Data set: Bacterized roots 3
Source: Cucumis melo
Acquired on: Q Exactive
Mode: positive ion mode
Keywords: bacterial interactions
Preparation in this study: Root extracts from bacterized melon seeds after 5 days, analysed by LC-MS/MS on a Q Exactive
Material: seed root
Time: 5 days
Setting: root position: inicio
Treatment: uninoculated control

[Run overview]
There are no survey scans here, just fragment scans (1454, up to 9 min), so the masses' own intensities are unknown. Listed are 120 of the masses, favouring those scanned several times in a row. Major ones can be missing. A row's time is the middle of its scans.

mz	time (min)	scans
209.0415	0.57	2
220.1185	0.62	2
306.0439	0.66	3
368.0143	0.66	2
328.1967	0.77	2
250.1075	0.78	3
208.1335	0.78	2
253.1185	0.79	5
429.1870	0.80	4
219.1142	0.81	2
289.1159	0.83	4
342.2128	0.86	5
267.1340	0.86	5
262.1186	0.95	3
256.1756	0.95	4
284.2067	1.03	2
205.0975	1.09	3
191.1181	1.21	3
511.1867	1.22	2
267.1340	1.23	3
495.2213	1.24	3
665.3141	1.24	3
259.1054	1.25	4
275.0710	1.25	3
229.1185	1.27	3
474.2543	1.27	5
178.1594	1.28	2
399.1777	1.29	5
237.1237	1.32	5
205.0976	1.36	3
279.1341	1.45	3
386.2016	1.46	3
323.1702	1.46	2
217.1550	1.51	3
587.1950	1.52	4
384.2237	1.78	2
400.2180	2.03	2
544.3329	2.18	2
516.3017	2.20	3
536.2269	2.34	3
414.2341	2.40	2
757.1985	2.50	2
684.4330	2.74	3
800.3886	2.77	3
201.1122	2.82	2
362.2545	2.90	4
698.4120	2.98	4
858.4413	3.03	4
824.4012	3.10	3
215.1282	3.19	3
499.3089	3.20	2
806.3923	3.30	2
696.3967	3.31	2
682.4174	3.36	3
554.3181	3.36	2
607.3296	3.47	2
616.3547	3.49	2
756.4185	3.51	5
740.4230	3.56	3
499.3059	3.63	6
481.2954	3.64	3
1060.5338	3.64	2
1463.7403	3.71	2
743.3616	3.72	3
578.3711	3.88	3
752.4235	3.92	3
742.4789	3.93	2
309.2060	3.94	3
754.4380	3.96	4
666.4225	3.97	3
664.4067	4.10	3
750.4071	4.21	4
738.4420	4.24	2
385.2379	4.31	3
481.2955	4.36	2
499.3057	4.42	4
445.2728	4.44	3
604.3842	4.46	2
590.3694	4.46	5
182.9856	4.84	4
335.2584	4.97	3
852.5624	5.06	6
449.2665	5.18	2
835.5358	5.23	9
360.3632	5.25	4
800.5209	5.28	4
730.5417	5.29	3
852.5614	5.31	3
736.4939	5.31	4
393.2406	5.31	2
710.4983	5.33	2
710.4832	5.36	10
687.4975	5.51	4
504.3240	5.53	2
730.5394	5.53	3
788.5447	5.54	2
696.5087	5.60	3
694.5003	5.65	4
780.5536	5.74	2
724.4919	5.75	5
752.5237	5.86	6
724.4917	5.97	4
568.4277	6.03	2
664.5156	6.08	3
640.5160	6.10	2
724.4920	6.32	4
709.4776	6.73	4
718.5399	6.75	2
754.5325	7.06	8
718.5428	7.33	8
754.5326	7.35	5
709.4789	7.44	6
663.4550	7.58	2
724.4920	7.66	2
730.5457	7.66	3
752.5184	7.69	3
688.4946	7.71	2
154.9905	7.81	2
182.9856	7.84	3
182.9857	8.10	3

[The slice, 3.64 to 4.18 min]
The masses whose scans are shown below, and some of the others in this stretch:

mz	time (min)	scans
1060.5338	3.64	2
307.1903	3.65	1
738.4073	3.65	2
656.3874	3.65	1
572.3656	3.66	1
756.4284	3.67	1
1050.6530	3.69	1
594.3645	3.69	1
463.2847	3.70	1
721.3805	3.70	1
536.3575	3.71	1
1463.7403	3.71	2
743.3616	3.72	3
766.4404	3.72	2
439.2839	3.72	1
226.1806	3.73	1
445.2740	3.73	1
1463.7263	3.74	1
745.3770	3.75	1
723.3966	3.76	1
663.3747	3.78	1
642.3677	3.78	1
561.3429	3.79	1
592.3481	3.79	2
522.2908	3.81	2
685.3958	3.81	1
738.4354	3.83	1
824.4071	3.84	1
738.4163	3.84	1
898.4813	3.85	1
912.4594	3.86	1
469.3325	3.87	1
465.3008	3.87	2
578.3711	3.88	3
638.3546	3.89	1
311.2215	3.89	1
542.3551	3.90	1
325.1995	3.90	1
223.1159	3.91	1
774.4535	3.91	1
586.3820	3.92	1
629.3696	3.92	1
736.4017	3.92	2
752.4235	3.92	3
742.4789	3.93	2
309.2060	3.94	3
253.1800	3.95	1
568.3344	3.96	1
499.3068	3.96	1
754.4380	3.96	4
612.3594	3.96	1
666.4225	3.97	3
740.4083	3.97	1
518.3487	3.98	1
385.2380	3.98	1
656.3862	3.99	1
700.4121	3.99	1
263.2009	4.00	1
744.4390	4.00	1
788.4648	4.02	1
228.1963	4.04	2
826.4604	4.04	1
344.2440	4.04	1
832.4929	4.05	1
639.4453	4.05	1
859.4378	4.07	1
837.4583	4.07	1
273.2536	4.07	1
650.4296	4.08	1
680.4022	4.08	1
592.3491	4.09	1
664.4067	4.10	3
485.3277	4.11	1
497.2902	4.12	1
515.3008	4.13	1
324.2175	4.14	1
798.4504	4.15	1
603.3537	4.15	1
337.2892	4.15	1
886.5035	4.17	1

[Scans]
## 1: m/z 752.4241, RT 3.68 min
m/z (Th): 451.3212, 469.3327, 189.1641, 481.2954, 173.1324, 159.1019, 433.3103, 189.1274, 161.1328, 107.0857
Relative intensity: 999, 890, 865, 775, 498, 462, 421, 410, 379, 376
C39H62NO13+; most likely C39H58O13 as [M+NH4]+. No structure assigned. (p = 0.85). Class: Steroids and steroid derivatives. A better scan would help confirm this.
Assigned peaks:
  m/z 107.0857 C8H11+
  m/z 159.1019 C8H15O3+
  m/z 161.1328 C12H17+
  m/z 173.1324 C13H17+
  m/z 189.1274 C13H17O+
  m/z 189.1641 C14H21+
  m/z 433.3103 C30H41O2+
  m/z 451.3212 C30H43O3+
  m/z 469.3327 C30H45O4+
  m/z 481.2954 C30H41O5+

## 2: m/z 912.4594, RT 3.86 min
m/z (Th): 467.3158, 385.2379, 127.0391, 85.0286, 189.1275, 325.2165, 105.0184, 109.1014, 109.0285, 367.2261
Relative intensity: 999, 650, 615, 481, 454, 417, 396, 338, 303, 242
C45H70NO18+; most likely C45H66O18 as [M+NH4]+. No structure assigned. (p = 0.98). Class: Steroids and steroid derivatives.
Assigned peaks:
  m/z 85.0286 C4H5O2+
  m/z 105.0184 C3H5O4+
  m/z 109.0285 C6H5O2+
  m/z 109.1014 C8H13+
  m/z 127.0391 C6H7O3+
  m/z 189.1275 C13H17O+
  m/z 325.2165 C22H29O2+
  m/z 367.2261 C24H31O3+
  m/z 385.2379 C24H33O4+
  m/z 467.3158 C30H43O4+

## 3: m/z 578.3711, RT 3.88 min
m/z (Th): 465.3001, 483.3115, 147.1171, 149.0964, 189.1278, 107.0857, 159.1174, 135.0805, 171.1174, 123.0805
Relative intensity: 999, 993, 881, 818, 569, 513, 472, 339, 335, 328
Ion formula probably C32H52NO8+. (p = 0.84).
Assigned peaks:
  m/z 107.0857 C8H11+
  m/z 123.0805 C8H11O+
  m/z 135.0805 C9H11O+
  m/z 147.1171 C11H15+
  m/z 149.0964 C10H13O+
  m/z 159.1174 C12H15+
  m/z 171.1174 C13H15+
  m/z 189.1278 C13H17O+
  m/z 465.3001 C30H41O4+
  m/z 483.3115 C30H43O5+
Possible structures for C32H48O8 [M+NH4]+ (probability):
  Dihydrocucurbitacin b, CC(=O)OC(C)(C)CCC(=O)C(C)(O)C1C(O)CC2(C)C3CC=C4C(CC(O)C(=O)C4(C)C)C3(C)C(=O)CC12C (11%)
  Cucurbitacin q1, CC(=O)OC(C)(C)C=CC(=O)C(C)(O)C1C(O)CC2(C)C3CC=C4C(CC(O)C(O)C4(C)C)C3(C)C(=O)CC12C (4%)
  none of these (85%)

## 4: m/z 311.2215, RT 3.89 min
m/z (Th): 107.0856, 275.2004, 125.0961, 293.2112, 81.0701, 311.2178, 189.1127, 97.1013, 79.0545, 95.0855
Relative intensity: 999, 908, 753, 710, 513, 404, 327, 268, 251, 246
Composition C18H31O4+; not identified further. (p = 1.00). Class: Fatty Acyls.
Assigned peaks:
  m/z 79.0545 C6H7+
  m/z 81.0701 C6H9+
  m/z 95.0855 C7H11+
  m/z 97.1013 C7H13+
  m/z 107.0856 C8H11+
  m/z 125.0961 C8H13O+
  m/z 189.1127 C9H17O4+
  m/z 275.2004 C18H27O2+
  m/z 293.2112 C18H29O3+

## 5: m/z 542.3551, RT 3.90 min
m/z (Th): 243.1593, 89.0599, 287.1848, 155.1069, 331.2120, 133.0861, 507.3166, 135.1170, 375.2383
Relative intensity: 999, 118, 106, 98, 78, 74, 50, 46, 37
C25H52NO11+; most likely C25H48O11 as [M+NH4]+. No structure assigned. (p = 0.98).
Assigned peaks:
  m/z 89.0599 C4H9O2+
  m/z 133.0861 C6H13O3+
  m/z 135.1170 C10H15+
  m/z 155.1069 C9H15O2+
  m/z 243.1593 C13H23O4+
  m/z 287.1848 C15H27O5+
  m/z 507.3166 C25H47O10+
Possible structures for C25H48O11 [M+NH4]+ (probability):
  O=C(O)CCCCCCCCCC(=O)OCCOCCOCCOCCOCCOCCOCCO (in silico) (16%)
  none of these (84%)

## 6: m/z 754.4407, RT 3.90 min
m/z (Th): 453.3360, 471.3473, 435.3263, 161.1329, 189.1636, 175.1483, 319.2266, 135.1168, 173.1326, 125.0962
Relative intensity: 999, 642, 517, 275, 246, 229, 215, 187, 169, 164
Ion formula probably C39H64NO13+. (p = 0.50).
Assigned peaks:
  m/z 125.0962 C8H13O+
  m/z 135.1168 C10H15+
  m/z 161.1329 C12H17+
  m/z 173.1326 C13H17+
  m/z 175.1483 C13H19+
  m/z 189.1636 C14H21+
  m/z 319.2266 C20H31O3+
  m/z 435.3263 C30H43O2+
  m/z 453.3360 C30H45O3+
  m/z 471.3473 C30H47O4+

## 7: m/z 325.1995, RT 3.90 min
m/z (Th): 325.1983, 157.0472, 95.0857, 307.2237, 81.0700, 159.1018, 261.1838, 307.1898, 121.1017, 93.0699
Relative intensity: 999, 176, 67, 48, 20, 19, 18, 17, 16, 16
Neutral losses: CH2O2 + H2O to 261.1838. Low-mass fragments fit 159.1018 C8H15O3+, 121.1017 C9H13+, 95.0857 C7H11+, 93.0699 C7H9+, 81.0700 C6H9+. Formula candidates: C16H30NaO5+, score 0.12.

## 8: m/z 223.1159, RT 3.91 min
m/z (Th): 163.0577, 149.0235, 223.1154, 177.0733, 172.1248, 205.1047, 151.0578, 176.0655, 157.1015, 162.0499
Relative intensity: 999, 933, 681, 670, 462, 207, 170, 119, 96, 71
C13H19OS+; most likely C13H18OS as [M+H]+. No structure assigned. A better scan would help confirm this. (p = 0.83).
Assigned peaks:
  m/z 151.0578 C9H11S+
  m/z 157.1015 C12H13+
  m/z 163.0577 C10H11S+
  m/z 172.1248 C13H16+•
  m/z 176.0655 C11H12S+•
  m/z 177.0733 C11H13S+
  m/z 205.1047 C13H17S+
  m/z 223.1154 precursor

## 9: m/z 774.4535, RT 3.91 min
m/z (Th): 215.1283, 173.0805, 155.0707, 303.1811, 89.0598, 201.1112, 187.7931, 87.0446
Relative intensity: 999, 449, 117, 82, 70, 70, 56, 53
Low-mass fragments fit 155.0707 C8H11O3+, 89.0598 C4H9O2+, 87.0446 C4H7O2+.

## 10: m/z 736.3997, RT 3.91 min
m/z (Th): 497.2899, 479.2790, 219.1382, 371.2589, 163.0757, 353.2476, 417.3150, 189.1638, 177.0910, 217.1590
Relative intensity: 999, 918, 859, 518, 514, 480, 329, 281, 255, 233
No confident match or formula.

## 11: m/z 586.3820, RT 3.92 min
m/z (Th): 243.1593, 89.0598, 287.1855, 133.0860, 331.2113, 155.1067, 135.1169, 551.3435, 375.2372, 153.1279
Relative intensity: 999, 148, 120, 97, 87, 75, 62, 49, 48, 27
C27H56NO12+; most likely C27H52O12 as [M+NH4]+. No structure assigned. (p = 0.95).
Assigned peaks:
  m/z 89.0598 C4H9O2+
  m/z 133.0860 C6H13O3+
  m/z 135.1169 C10H15+
  m/z 155.1067 C9H15O2+
  m/z 243.1593 C13H23O4+
  m/z 287.1855 C15H27O5+
  m/z 551.3435 C27H51O11+
Possible structures for C27H52O12 [M+NH4]+ (probability):
  O=C(CCCCCCCCCC(=O)OCCOCCOCCOCCO)OCCOCCOCCOCCO (in silico) (15%)
  none of these (85%)

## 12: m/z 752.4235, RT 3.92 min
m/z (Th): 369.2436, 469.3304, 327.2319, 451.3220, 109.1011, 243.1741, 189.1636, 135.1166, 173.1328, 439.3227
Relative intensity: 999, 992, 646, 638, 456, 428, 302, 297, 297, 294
C39H62NO13+; most likely C39H58O13 as [M+NH4]+. No structure assigned. (p = 0.85). Class: Steroids and steroid derivatives. A better scan would help confirm this.
Assigned peaks:
  m/z 109.1011 C8H13+
  m/z 135.1166 C10H15+
  m/z 173.1328 C13H17+
  m/z 189.1636 C14H21+
  m/z 243.1741 C17H23O+
  m/z 327.2319 C22H31O2+
  m/z 369.2436 C24H33O3+
  m/z 439.3227 C29H43O3+
  m/z 451.3220 C30H43O3+
  m/z 469.3304 C30H45O4+

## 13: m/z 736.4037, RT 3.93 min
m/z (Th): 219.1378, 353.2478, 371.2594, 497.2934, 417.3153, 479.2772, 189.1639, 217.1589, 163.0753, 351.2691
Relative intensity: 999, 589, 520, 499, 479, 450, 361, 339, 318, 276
Unknown.

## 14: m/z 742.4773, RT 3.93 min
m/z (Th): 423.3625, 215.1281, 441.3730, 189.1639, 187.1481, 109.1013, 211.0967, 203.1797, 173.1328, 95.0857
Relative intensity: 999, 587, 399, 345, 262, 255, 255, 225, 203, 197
C39H68NO12+; most likely C39H64O12 as [M+NH4]+. No structure assigned. (p = 0.93).
Assigned peaks:
  m/z 95.0857 C7H11+
  m/z 109.1013 C8H13+
  m/z 173.1328 C13H17+
  m/z 187.1481 C14H19+
  m/z 189.1639 C14H21+
  m/z 203.1797 C15H23+
  m/z 211.0967 C11H15O4+
  m/z 215.1281 C11H19O4+
  m/z 423.3625 C30H47O+
  m/z 441.3730 C30H49O2+

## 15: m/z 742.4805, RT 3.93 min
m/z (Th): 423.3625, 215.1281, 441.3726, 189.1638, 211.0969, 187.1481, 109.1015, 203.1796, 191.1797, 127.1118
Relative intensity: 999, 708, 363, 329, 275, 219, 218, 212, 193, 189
Low-mass fragments fit 127.1118 C8H15O+, 109.1015 C8H13+. Formula candidates: C43H69NO7P+, score 0.18.

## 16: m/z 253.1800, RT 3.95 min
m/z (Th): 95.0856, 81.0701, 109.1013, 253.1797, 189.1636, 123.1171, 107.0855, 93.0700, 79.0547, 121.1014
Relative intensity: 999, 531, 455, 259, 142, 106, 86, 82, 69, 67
C15H25O3+; most likely C15H24O3 as [M+H]+. No structure assigned. (p = 0.79).
Assigned peaks:
  m/z 79.0547 C6H7+
  m/z 81.0701 C6H9+
  m/z 93.0700 C7H9+
  m/z 95.0856 C7H11+
  m/z 107.0855 C8H11+
  m/z 109.1013 C8H13+
  m/z 121.1014 C9H13+
  m/z 123.1171 C9H15+
  m/z 189.1636 C14H21+
  m/z 253.1797 precursor

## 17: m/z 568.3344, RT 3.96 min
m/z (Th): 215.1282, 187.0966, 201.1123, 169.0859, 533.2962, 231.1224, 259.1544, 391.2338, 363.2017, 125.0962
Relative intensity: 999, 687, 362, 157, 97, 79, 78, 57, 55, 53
C26H50NO12+; most likely C26H46O12 as [M+NH4]+. No structure assigned. (p = 0.97). Class: Carboxylic acids and derivatives.
Assigned peaks:
  m/z 125.0962 C8H13O+
  m/z 169.0859 C9H13O3+
  m/z 187.0966 C9H15O4+
  m/z 201.1123 C10H17O4+
  m/z 215.1282 C11H19O4+
  m/z 231.1224 C11H19O5+
  m/z 259.1544 C13H23O5+
  m/z 363.2017 C17H31O8+
  m/z 391.2338 C19H35O8+
  m/z 533.2962 C26H45O11+
Possible structures for C26H46O12 [M+NH4]+ (probability):
  O=C(O)CCCCCCCC(=O)OCCOCCOCCOCCOCCOC(=O)CCCCCC(=O)O (in silico) (10%)
  none of these (90%)

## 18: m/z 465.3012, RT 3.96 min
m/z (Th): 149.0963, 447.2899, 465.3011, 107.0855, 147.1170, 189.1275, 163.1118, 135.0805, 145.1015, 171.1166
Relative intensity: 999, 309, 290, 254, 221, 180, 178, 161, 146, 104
Composition C30H41O4+; not identified further. (p = 1.00).
Assigned peaks:
  m/z 107.0855 C8H11+
  m/z 135.0805 C9H11O+
  m/z 145.1015 C11H13+
  m/z 147.1170 C11H15+
  m/z 149.0963 C10H13O+
  m/z 163.1118 C11H15O+
  m/z 171.1166 C13H15+
  m/z 189.1275 C13H17O+
  m/z 447.2899 C30H39O3+
  m/z 465.3011 precursor

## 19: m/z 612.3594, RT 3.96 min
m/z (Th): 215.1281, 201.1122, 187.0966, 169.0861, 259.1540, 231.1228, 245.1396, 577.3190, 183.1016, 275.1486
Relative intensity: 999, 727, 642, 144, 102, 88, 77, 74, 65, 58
C28H54NO13+; most likely C28H50O13 as [M+NH4]+. No structure assigned. (p = 0.99). Class: Carboxylic acids and derivatives.
Assigned peaks:
  m/z 169.0861 C9H13O3+
  m/z 183.1016 C10H15O3+
  m/z 187.0966 C9H15O4+
  m/z 201.1122 C10H17O4+
  m/z 215.1281 C11H19O4+
  m/z 231.1228 C11H19O5+
  m/z 259.1540 C13H23O5+
  m/z 275.1486 C13H23O6+

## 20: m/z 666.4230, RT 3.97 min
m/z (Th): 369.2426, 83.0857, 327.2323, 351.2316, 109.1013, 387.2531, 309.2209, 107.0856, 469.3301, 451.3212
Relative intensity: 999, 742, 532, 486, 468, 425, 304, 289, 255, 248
C36H60NO10+; most likely C36H56O10 as [M+NH4]+. No structure assigned. (p = 0.96). Class: Steroids and steroid derivatives.
Assigned peaks:
  m/z 83.0857 C6H11+
  m/z 107.0856 C8H11+
  m/z 109.1013 C8H13+
  m/z 309.2209 C22H29O+
  m/z 327.2323 C22H31O2+
  m/z 351.2316 C24H31O2+
  m/z 369.2426 C24H33O3+
  m/z 387.2531 C24H35O4+
  m/z 469.3301 C30H45O4+

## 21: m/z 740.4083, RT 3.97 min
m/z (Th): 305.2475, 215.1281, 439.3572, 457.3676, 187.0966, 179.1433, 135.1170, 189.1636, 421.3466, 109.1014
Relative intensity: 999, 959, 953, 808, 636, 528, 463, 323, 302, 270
Low-mass fragments fit 135.1170 C10H15+, 109.1014 C8H13+.

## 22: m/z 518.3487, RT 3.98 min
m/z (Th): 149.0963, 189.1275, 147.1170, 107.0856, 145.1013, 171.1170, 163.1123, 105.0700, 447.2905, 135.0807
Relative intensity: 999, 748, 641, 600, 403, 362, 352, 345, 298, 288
Composition C30H48NO6+; not identified further. (p = 0.99).
Assigned peaks:
  m/z 105.0700 C8H9+
  m/z 107.0856 C8H11+
  m/z 135.0807 C9H11O+
  m/z 145.1013 C11H13+
  m/z 147.1170 C11H15+
  m/z 149.0963 C10H13O+
  m/z 163.1123 C11H15O+
  m/z 171.1170 C13H15+
  m/z 189.1275 C13H17O+
  m/z 447.2905 C30H39O3+

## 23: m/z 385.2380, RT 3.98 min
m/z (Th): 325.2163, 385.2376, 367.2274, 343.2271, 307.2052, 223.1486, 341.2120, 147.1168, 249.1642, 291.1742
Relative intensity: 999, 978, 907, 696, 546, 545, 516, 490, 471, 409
Composition C24H33O4+; not identified further. (p = 1.00). Class: Steroids and steroid derivatives.
Assigned peaks:
  m/z 147.1168 C11H15+
  m/z 223.1486 C17H19+
  m/z 249.1642 C19H21+
  m/z 291.1742 C21H23O+
  m/z 307.2052 C22H27O+
  m/z 325.2163 C22H29O2+
  m/z 341.2120 C22H29O3+
  m/z 343.2271 C22H31O3+
  m/z 367.2274 C24H31O3+
  m/z 385.2376 precursor

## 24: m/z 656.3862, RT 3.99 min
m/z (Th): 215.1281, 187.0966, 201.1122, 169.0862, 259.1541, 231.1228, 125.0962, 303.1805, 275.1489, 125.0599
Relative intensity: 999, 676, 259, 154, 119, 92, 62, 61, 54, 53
Formula candidates: C30H58NO14+, score 0.82. If right, neutral C30H54O14, [M+NH4]+. Under C30H58NO14+: peaks explained: 303.1805 C15H27O6+, 275.1489 C13H23O6+, 259.1541 C13H23O5+, 231.1228 C11H19O5+, 215.1281 C11H19O4+, 201.1122 C10H17O4+, 187.0966 C9H15O4+, 169.0862 C9H13O3+, 125.0962 C8H13O+, 125.0599 C7H9O2+.

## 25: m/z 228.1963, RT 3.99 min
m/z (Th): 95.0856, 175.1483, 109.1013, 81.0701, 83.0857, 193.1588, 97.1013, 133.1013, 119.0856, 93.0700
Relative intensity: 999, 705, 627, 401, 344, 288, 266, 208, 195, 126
Composition C13H26NO2+; not identified further. (p = 1.00). Class: Fatty Acyls.
Assigned peaks:
  m/z 81.0701 C6H9+
  m/z 83.0857 C6H11+
  m/z 93.0700 C7H9+
  m/z 95.0856 C7H11+
  m/z 97.1013 C7H13+
  m/z 109.1013 C8H13+
  m/z 119.0856 C9H11+
  m/z 133.1013 C10H13+
  m/z 175.1483 C13H19+
  m/z 193.1588 C13H21O+

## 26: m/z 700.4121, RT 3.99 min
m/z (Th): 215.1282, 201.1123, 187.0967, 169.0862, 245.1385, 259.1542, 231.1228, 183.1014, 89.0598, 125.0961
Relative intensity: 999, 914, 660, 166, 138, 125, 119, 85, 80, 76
C32H62NO15+; most likely C32H58O15 as [M+NH4]+. No structure assigned. (p = 0.93).
Assigned peaks:
  m/z 89.0598 C4H9O2+
  m/z 125.0961 C8H13O+
  m/z 169.0862 C9H13O3+
  m/z 183.1014 C10H15O3+
  m/z 187.0967 C9H15O4+
  m/z 201.1123 C10H17O4+
  m/z 215.1282 C11H19O4+
  m/z 231.1228 C11H19O5+
  m/z 245.1385 C12H21O5+
  m/z 259.1542 C13H23O5+

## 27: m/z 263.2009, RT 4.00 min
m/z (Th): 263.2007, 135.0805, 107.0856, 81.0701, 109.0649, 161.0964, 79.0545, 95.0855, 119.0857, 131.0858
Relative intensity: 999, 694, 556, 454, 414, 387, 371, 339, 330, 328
Composition C17H27O2+; not identified further. (p = 1.00).
Assigned peaks:
  m/z 79.0545 C6H7+
  m/z 81.0701 C6H9+
  m/z 95.0855 C7H11+
  m/z 107.0856 C8H11+
  m/z 109.0649 C7H9O+
  m/z 119.0857 C9H11+
  m/z 131.0858 C10H11+
  m/z 135.0805 C9H11O+
  m/z 161.0964 C11H13O+
  m/z 263.2007 precursor

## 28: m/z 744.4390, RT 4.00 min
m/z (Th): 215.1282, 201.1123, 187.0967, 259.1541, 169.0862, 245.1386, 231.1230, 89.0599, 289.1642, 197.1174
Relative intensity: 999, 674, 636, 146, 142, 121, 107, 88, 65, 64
Tentatively O=C(CCCCCCC(=O)OCCOCCOCCOC(=O)CCCCCCC(=O)OCCOCCOCCO)OCCOCCOCCO or a related isomer (C34H62O16, [M+NH4]+). (p = 0.51).
Assigned peaks:
  m/z 89.0599 C4H9O2+
  m/z 169.0862 C9H13O3+
  m/z 187.0967 C9H15O4+
  m/z 197.1174 C11H17O3+
  m/z 201.1123 C10H17O4+
  m/z 215.1282 C11H19O4+
  m/z 231.1230 C11H19O5+
  m/z 245.1386 C12H21O5+
  m/z 259.1541 C13H23O5+
  m/z 289.1642 C14H25O6+

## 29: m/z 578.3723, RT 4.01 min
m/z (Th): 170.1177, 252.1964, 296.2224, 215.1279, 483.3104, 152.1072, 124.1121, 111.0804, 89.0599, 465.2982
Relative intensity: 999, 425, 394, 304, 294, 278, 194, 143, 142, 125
Low-mass fragments fit 170.1177 C9H16NO2+, 152.1072 C9H14NO+, 124.1121 C8H14N+, 111.0804 C7H11O+, 89.0599 C4H9O2+.

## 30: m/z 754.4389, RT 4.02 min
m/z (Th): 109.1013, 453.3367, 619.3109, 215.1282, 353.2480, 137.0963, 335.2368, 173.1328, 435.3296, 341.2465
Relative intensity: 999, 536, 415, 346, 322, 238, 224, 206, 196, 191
C39H64NO13+; most likely C39H60O13 as [M+NH4]+. No structure assigned. (p = 0.77).
Assigned peaks:
  m/z 109.1013 C8H13+
  m/z 137.0963 C9H13O+
  m/z 173.1328 C13H17+
  m/z 215.1282 C11H19O4+
  m/z 335.2368 C24H31O+
  m/z 341.2465 C23H33O2+
  m/z 353.2480 C24H33O2+
  m/z 453.3367 C30H45O3+

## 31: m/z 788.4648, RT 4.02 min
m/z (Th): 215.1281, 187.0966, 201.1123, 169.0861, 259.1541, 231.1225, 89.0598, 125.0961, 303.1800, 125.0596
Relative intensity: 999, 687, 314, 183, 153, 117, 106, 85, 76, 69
Low-mass fragments fit 125.0961 C8H13O+, 125.0596 C7H9O2+, 89.0598 C4H9O2+.

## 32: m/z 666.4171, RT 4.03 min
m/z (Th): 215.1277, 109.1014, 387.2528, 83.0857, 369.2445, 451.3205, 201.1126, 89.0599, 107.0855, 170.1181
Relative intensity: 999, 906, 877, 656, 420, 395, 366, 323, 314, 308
Low-mass fragments fit 170.1181 C9H16NO2+, 109.1014 C8H13+, 107.0855 C8H11+, 89.0599 C4H9O2+, 83.0857 C6H11+. Possible markers: 89.0599 (polyethylene glycol unit).

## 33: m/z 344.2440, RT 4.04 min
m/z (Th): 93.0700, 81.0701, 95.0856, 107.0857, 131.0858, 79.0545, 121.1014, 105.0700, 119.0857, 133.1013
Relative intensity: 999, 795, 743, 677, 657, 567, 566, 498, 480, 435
C18H34NO5+; most likely C18H30O5 as [M+NH4]+. No structure assigned. (p = 0.90).
Assigned peaks:
  m/z 79.0545 C6H7+
  m/z 81.0701 C6H9+
  m/z 93.0700 C7H9+
  m/z 95.0856 C7H11+
  m/z 105.0700 C8H9+
  m/z 107.0857 C8H11+
  m/z 119.0857 C9H11+
  m/z 121.1014 C9H13+
  m/z 131.0858 C10H11+
  m/z 133.1013 C10H13+

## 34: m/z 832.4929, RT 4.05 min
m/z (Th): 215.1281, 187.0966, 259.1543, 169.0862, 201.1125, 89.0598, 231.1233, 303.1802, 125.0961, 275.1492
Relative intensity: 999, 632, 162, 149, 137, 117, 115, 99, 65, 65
Low-mass fragments fit 125.0961 C8H13O+, 89.0598 C4H9O2+.

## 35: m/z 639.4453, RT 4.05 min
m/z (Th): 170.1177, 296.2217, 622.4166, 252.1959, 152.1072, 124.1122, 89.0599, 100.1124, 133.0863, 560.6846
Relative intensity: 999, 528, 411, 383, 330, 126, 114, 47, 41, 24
Neutral losses: NH3 to 622.4166. Low-mass fragments fit 170.1177 C9H16NO2+, 152.1072 C9H14NO+, 124.1122 C8H14N+, 89.0599 C4H9O2+.

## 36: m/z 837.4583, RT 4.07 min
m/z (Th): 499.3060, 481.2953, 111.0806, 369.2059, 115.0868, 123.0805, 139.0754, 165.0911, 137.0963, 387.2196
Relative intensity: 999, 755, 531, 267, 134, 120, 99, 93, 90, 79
Low-mass fragments fit 137.0963 C9H13O+, 123.0805 C8H11O+, 115.0868 C5H11N2O+, 111.0806 C7H11O+.

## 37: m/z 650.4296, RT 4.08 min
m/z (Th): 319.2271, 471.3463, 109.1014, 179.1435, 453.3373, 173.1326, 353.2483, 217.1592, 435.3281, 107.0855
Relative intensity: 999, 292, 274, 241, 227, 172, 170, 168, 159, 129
C36H60NO9+; most likely C36H56O9 as [M+NH4]+. No structure assigned. (p = 0.80).
Assigned peaks:
  m/z 107.0855 C8H11+
  m/z 109.1014 C8H13+
  m/z 173.1326 C13H17+
  m/z 179.1435 C12H19O+
  m/z 217.1592 C15H21O+
  m/z 319.2271 C20H31O3+
  m/z 353.2483 C24H33O2+
  m/z 453.3373 C30H45O3+
  m/z 471.3463 C30H47O4+
Possible structures for C36H56O9 [M+NH4]+ (probability):
  CC(C)=CC1CC(C)(O)C2C(CC3(C)C4CC=C5C(CCC(OC6OC(CO)C(O)C(O)C6O)C5(C)C)C4(C)C(=O)CC23C)O1 (in silico) (14%)
  none of these (86%)

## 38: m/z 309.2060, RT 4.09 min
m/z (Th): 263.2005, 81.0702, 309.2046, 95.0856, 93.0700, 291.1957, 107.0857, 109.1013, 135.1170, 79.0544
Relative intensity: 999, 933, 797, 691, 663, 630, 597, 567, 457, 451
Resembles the [M+H-2H2O]+ spectrum of FA 18:2;O3 (m/z 293.2111); the precursor differs by +O. That gives C18H29O4+. Suggests an extra oxygen (hydroxylated or oxidized form). The link is tentative.
Assigned peaks:
  m/z 79.0544 C6H7+
  m/z 81.0702 C6H9+
  m/z 93.0700 C7H9+
  m/z 95.0856 C7H11+
  m/z 107.0857 C8H11+
  m/z 109.1013 C8H13+
  m/z 135.1170 C10H15+
  m/z 263.2005 C17H27O2+
  m/z 291.1957 C18H27O3+
  m/z 309.2046 precursor

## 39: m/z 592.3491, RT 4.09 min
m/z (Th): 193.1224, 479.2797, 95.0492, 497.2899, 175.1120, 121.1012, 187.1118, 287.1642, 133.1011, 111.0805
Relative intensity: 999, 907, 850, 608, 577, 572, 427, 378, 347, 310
C32H50NO9+; most likely C32H46O9 as [M+NH4]+. No structure assigned. (p = 0.99).
Assigned peaks:
  m/z 95.0492 C6H7O+
  m/z 111.0805 C7H11O+
  m/z 121.1012 C9H13+
  m/z 133.1011 C10H13+
  m/z 175.1120 C12H15O+
  m/z 187.1118 C13H15O+
  m/z 193.1224 C12H17O2+
  m/z 287.1642 C18H23O3+
  m/z 479.2797 C30H39O5+
  m/z 497.2899 C30H41O6+
Possible structures for C32H46O9 [M+NH4]+ (probability):
  Cucurbitacin A, CC(=O)OC(C)(C)C=CC(=O)C(C)(O)C1C(O)CC2(C)C3CC=C4C(CC(O)C(=O)C4(C)C)C3(CO)C(=O)CC12C (38%)
  CC(=O)OC(C)(C)C=CC(=O)C(C)(O)C1C(O)CC2(C)C3C(O)C=C4C(CC(=O)C(O)C4(C)C)C3(C)C(=O)CC12C (17%)
  CC(=O)OC(C)(C)C(O)CC(=O)C(C)(O)C1C(O)CC2(C)C3CC=C4C(C=C(O)C(=O)C4(C)C)C3(C)C(=O)CC12C (5%)
  none of these (40%)

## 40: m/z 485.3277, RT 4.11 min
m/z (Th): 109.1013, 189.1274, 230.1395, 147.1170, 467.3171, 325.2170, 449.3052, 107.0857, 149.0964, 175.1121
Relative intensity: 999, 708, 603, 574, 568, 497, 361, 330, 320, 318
C30H45O5+; most likely C30H44O5 as [M+H]+. No structure assigned. (p = 0.72). Class: Steroids and steroid derivatives.
Assigned peaks:
  m/z 107.0857 C8H11+
  m/z 109.1013 C8H13+
  m/z 147.1170 C11H15+
  m/z 149.0964 C10H13O+
  m/z 175.1121 C12H15O+
  m/z 189.1274 C13H17O+
  m/z 325.2170 C22H29O2+
  m/z 449.3052 C30H41O3+
  m/z 467.3171 C30H43O4+
Possible structures for C30H44O5 [M+H]+ (probability):
  CC(C)=CC1CC(C)(O)C2C(CC3(C)C4CC=C5C(CC(O)C(=O)C5(C)C)C4(C)C(=O)CC23C)O1 (23%)
  CC1C(=O)CC(C(C)(C)O)OC2CC3(C)C4CC=C5C(CC(=O)CC5(C)C)C4(C)C(=O)CC3(C)C21 (10%)
  CC(C)=CC1COC2CC3(C)C4CC=C5C(CC(=O)C(O)C5(C)C)C4(C)C(=O)CC3(C)C2C1(C)O (7%)
  none of these (60%)

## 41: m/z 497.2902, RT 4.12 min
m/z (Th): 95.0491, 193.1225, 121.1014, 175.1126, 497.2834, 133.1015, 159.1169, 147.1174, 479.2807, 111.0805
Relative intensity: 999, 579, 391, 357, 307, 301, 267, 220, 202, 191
Composition C30H41O6+; not identified further. (p = 0.99).
Assigned peaks:
  m/z 95.0491 C6H7O+
  m/z 111.0805 C7H11O+
  m/z 121.1014 C9H13+
  m/z 133.1015 C10H13+
  m/z 147.1174 C11H15+
  m/z 159.1169 C12H15+
  m/z 175.1126 C12H15O+
  m/z 193.1225 C12H17O2+
  m/z 479.2807 C30H39O5+
Possible structures (probability):
  Laulimalide, C=C1CC(C)CC2CC=CC(CC=CC(=O)OC(C(O)C=CC3CC(C)=CCO3)CC3OC3C(O)C1)O2 as [M+H-H2O]+ (7%)
  Cucurbitacin I, CC(C)(O)C=CC(=O)C(C)(O)C1C(O)CC2(C)C3CC=C4C(C=C(O)C(=O)C4(C)C)C3(C)C(=O)CC12C as [M+H-H2O]+ (6%)
  25-deacetylcucurbitacin A, CC(C)(O)C=CC(=O)C(C)(O)C1C(O)CC2(C)C3CC=C4C(CC(O)C(=O)C4(C)C)C3(CO)C(=O)CC12C as [M+H-2H2O]+ (4%)
  none of these (83%)

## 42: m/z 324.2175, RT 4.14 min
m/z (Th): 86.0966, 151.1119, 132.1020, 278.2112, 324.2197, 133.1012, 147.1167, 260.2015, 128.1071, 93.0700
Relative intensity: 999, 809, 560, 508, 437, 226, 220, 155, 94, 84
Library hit: JA-L-Ile; C18H29NO4; [M+H]+; CCC=CCC1C(=O)CCC1CC(=O)NC(C(=O)O)C(C)CC. A positional isomer or stereoisomer could give the same spectrum. (Organic acids and derivatives / Carboxylic acids and derivatives).
Assigned peaks:
  m/z 86.0966 C5H12N+
  m/z 93.0700 C7H9+
  m/z 128.1071 C7H14NO+
  m/z 132.1020 C6H14NO2+
  m/z 133.1012 C10H13+
  m/z 147.1167 C11H15+
  m/z 151.1119 C10H15O+
  m/z 260.2015 C17H26NO+
  m/z 278.2112 C17H28NO2+
  m/z 324.2197 precursor

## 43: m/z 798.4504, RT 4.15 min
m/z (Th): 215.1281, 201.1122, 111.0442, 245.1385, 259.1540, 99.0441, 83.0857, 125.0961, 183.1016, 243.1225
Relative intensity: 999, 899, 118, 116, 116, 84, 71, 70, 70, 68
Low-mass fragments fit 125.0961 C8H13O+, 111.0442 C6H7O2+, 99.0441 C5H7O2+, 83.0857 C6H11+.

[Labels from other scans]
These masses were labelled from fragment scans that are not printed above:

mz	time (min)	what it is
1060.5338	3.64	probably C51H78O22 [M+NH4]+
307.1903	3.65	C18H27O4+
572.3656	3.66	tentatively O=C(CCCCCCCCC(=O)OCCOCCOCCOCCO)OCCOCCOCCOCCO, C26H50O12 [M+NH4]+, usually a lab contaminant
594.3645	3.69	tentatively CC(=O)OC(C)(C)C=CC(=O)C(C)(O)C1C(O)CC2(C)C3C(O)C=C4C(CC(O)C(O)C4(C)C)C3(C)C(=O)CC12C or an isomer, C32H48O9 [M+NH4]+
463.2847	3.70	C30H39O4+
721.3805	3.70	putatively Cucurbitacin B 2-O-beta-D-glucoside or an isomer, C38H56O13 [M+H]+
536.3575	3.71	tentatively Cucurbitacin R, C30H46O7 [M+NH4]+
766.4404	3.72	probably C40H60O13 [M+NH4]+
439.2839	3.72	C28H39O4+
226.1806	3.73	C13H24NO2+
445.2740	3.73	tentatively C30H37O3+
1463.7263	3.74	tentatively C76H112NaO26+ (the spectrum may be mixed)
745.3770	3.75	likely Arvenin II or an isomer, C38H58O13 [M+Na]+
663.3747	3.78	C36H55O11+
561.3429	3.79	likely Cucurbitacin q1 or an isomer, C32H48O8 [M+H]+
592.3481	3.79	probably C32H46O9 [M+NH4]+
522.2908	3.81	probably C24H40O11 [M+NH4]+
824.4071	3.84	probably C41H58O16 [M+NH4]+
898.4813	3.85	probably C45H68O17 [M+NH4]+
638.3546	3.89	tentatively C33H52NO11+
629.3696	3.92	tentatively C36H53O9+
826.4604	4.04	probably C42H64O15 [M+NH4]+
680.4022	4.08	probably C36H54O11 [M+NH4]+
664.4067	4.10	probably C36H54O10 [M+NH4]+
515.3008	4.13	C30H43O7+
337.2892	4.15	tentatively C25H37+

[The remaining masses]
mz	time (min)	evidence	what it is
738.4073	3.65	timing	probably [M+NH4]+ of the molecule that gives 721.3805 (putatively Cucurbitacin B 2-O-beta-D-glucoside or an isomer)
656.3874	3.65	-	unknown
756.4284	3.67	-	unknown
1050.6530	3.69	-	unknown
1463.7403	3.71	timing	probably [2M+Na]+ of the molecule that gives 721.3805 (putatively Cucurbitacin B 2-O-beta-D-glucoside or an isomer)
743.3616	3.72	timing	probably [M+Na]+ of the molecule that gives 721.3805 (putatively Cucurbitacin B 2-O-beta-D-glucoside or an isomer)
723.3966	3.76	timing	probably [M+H]+ of the molecule that gives 745.3770 (likely Arvenin II or an isomer)
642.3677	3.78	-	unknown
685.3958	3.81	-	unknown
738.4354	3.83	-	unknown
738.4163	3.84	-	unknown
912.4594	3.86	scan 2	probably C45H66O18 [M+NH4]+
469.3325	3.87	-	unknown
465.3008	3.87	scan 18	C30H41O4+
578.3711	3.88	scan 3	tentatively C32H52NO8+
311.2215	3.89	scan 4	C18H31O4+
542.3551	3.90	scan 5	probably C25H48O11 [M+NH4]+
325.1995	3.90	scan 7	unknown
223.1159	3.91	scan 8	probably C13H18OS [M+H]+
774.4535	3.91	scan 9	unknown
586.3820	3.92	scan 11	probably C27H52O12 [M+NH4]+
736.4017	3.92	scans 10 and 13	unknown
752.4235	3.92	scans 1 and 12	probably C39H58O13 [M+NH4]+
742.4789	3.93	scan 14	probably C39H64O12 [M+NH4]+
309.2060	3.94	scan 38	C18H29O4+
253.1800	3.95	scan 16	probably C15H24O3 [M+H]+
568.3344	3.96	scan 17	probably C26H46O12 [M+NH4]+, in a PEG-type series, so probably a contaminant
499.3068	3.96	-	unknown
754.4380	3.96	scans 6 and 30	probably C39H60O13 [M+NH4]+
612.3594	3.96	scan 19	probably C28H50O13 [M+NH4]+, in a PEG-type series, so probably a contaminant
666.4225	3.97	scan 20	probably C36H56O10 [M+NH4]+
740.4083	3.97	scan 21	unknown
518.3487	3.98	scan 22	C30H48NO6+
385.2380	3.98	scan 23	C24H33O4+
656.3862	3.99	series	likely an ethoxylated polymer, in a series 44.026 Da apart in neutral mass
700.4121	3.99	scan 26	probably C32H58O15 [M+NH4]+, in a PEG-type series, so probably a contaminant
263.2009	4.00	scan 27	C17H27O2+
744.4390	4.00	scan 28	tentatively O=C(CCCCCCC(=O)OCCOCCOCCOC(=O)CCCCCCC(=O)OCCOCCOCCO)OCCOCCOCCO or an isomer, C34H62O16 [M+NH4]+, usually a lab contaminant
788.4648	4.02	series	likely an ethoxylated polymer, in a series 44.026 Da apart in neutral mass
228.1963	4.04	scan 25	C13H26NO2+
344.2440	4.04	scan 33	probably C18H30O5 [M+NH4]+
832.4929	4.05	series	likely an ethoxylated polymer, in a series 44.026 Da apart in neutral mass
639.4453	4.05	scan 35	unknown
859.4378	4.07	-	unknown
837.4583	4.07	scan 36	unknown
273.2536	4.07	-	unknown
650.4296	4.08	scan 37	probably C36H56O9 [M+NH4]+
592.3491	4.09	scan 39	probably C32H46O9 [M+NH4]+
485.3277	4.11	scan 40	probably C30H44O5 [M+H]+
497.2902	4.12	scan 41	C30H41O6+
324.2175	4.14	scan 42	putatively JA-L-Ile or an isomer, C18H29NO4 [M+H]+
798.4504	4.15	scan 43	unknown
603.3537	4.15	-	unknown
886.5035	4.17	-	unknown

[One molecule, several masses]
- At 3.70 min, 4 masses probably come from one molecule, putatively Cucurbitacin B 2-O-beta-D-glucoside or an isomer (C38H56O13): 721.3805 [M+H]+, 743.3616 [M+Na]+, 738.4073 [M+NH4]+ and 1463.7403 [2M+Na]+.
- At 3.75 min, 2 masses probably come from one molecule, likely Arvenin II or an isomer (C38H58O13): 745.3770 [M+Na]+ and 723.3966 [M+H]+.